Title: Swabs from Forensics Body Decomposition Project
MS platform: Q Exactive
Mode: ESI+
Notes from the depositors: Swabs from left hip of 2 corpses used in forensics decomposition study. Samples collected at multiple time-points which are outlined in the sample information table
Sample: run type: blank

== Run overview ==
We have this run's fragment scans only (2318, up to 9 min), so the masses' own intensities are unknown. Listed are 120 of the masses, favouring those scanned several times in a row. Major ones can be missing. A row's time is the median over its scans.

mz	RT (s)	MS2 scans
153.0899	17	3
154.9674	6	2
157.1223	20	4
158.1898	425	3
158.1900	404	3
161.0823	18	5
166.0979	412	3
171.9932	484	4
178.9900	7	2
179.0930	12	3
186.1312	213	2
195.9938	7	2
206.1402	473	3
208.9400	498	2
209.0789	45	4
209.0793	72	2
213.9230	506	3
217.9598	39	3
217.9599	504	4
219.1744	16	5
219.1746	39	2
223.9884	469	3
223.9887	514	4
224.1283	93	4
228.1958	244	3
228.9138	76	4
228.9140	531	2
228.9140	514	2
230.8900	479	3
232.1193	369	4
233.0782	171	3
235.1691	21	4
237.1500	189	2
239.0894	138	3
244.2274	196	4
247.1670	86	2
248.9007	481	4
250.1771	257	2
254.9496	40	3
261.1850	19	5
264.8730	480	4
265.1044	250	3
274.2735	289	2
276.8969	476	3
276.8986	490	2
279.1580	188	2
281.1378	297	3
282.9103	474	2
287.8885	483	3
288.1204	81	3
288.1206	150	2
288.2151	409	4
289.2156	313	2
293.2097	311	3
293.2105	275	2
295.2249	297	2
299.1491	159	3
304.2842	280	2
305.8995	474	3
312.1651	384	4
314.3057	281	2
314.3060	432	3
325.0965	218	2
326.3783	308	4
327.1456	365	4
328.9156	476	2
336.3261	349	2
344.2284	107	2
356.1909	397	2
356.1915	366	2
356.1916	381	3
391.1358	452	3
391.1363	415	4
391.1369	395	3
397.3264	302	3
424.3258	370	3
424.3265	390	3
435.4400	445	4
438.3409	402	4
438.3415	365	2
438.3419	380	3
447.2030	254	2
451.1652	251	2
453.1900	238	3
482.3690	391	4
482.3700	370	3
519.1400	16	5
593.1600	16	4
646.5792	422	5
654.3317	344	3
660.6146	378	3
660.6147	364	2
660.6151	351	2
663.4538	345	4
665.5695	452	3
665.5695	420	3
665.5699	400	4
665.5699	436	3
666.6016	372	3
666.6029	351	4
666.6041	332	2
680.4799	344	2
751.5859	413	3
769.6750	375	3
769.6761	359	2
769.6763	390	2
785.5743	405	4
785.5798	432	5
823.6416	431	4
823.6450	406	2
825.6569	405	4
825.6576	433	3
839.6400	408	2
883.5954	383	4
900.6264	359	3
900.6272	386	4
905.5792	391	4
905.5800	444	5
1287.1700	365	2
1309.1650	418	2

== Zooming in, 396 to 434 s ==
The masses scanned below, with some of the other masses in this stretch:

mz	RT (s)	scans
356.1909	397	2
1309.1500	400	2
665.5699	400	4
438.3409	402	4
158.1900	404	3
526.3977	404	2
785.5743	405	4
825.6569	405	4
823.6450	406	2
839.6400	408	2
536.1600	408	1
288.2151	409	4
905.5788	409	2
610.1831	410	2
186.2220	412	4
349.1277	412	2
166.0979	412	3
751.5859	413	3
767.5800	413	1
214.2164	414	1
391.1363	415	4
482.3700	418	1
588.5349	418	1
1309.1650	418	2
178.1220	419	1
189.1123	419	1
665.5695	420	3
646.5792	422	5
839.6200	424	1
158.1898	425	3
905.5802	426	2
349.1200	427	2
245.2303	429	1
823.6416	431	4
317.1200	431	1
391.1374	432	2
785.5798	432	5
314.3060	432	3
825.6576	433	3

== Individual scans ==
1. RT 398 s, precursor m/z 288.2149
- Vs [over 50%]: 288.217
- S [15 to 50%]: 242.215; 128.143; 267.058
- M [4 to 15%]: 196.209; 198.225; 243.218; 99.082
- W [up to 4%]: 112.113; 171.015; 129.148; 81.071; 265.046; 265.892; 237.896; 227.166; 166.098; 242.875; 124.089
Tentative composition C15H30NO4+.

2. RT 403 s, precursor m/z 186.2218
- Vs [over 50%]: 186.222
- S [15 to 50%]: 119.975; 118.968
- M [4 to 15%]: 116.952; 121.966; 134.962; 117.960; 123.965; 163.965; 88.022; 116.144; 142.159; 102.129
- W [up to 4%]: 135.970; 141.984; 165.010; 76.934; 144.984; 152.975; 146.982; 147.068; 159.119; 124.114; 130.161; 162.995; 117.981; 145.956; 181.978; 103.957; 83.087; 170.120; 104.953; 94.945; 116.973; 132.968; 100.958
Tentative composition C12H28N+. May be an in-source fragment.

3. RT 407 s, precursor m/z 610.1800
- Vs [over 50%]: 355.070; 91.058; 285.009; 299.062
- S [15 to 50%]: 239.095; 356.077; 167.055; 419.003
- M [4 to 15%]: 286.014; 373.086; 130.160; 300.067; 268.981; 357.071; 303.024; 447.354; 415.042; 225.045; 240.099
Reads as siloxane background ion.

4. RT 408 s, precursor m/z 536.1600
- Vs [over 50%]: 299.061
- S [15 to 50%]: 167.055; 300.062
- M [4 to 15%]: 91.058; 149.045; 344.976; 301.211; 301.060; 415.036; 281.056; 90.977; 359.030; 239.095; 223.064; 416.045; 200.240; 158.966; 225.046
Reads as siloxane background ion.

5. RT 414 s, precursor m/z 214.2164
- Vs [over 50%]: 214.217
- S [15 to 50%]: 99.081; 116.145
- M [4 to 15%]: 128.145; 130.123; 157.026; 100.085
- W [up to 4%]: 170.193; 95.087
Tentative composition C13H28NO+. This spectrum alone may not be enough to confirm it.

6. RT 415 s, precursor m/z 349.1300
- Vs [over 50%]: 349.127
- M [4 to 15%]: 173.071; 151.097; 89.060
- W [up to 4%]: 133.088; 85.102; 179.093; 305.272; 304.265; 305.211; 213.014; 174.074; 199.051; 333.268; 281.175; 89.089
By mass alone: 89.060 C4H9O2+, 85.102 C6H13+. Commonly read as 89.060 (polyethylene glycol unit), though other structures fit.

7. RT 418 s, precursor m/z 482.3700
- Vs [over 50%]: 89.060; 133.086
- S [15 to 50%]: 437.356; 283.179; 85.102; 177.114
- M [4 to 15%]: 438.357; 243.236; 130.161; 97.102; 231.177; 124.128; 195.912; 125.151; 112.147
Tentative composition C24H52NO8+. This spectrum alone may not be enough to confirm it.
Chance of each structure for C24H48O8 [M+NH4]+: 3,6,9,12,15,18-Hexaoxatriacontanoic acid, CCCCCCCCCCCCOCCOCCOCCOCCOCCOCC(=O)O 0.07; CCCCCCCCCCCCOC(=O)COCCOCCOCCOCCOCCO (in silico) 0.03; none of these 0.90

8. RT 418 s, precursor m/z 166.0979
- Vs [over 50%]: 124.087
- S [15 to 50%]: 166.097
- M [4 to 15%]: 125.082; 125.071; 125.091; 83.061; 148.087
Likely formula C8H11N3O ([M+H]+, ion C8H12N3O+).
Chance of each structure for C8H11N3O [M+H]+: N-(2,5-dimethylpyrimidin-4-yl)acetamide, CC(=O)Nc1nc(C)ncc1C (in silico) 0.09; CC(=O)Nc1cnc(C)nc1C (in silico) 0.04; CC(=O)Nc1nc(C)cnc1C (in silico) 0.04; none of these 0.83

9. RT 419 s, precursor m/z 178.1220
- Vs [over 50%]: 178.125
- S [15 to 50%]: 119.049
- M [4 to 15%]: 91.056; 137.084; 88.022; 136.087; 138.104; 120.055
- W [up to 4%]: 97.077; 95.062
Ranked ion formulas (unconfirmed): C11H16NO+ 0.31. Neutral losses: C3H9N to 119.049.

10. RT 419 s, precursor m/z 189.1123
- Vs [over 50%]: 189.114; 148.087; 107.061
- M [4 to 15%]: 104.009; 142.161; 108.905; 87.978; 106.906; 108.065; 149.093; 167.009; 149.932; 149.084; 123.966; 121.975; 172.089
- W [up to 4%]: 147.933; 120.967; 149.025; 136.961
The ion is C10H13N4+.

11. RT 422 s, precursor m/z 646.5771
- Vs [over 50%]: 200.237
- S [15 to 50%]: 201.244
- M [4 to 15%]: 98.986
Ranked ion formulas (unconfirmed): C41H76NO4+ 0.62.

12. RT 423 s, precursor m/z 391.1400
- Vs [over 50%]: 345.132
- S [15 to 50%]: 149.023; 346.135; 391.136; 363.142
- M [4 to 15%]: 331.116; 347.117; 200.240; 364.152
Tentative composition C20H23O8+. This spectrum alone may not be enough to confirm it.

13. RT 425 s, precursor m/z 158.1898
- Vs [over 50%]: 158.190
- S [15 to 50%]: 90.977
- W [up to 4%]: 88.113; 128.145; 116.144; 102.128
Tentative composition C10H24N+. This spectrum alone may not be enough to confirm it.

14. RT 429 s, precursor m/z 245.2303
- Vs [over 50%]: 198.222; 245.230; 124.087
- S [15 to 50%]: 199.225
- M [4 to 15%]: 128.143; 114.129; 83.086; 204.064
No annotation.

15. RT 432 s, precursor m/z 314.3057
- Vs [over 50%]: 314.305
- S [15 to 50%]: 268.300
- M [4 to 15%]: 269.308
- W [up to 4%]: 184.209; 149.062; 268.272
Likely formula C19H39NO2 ([M+H]+, ion C19H40NO2+). Likely class: Carboxylic acids and derivatives.

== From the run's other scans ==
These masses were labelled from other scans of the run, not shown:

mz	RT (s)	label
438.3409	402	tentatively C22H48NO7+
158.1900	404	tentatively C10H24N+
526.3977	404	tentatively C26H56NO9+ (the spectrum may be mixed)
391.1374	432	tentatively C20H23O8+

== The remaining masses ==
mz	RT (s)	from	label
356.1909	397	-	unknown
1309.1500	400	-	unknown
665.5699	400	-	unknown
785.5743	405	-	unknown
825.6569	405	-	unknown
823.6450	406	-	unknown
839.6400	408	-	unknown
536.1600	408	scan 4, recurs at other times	probably a siloxane background ion (perhaps background, or a peak's tail)
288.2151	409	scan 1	tentatively C15H30NO4+
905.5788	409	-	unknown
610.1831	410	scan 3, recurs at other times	probably a siloxane background ion (perhaps background, or a peak's tail)
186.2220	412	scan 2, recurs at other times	tentatively C12H28N+ (perhaps background, or a peak's tail)
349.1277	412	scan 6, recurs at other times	unknown (perhaps background, or a peak's tail)
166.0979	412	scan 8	probably C8H11N3O [M+H]+
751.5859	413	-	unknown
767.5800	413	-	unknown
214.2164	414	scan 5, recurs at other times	tentatively C13H28NO+ (perhaps background, or a peak's tail)
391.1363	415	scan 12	tentatively C20H23O8+
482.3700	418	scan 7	tentatively C24H52NO8+
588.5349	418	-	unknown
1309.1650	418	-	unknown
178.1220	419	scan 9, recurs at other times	unknown (perhaps background, or a peak's tail)
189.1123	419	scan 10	C10H13N4+
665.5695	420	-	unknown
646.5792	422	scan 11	unknown
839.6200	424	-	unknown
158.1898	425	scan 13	tentatively C10H24N+
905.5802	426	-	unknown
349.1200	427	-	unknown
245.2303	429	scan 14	unknown
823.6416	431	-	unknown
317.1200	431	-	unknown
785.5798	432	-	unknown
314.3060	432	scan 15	probably C19H39NO2 [M+H]+
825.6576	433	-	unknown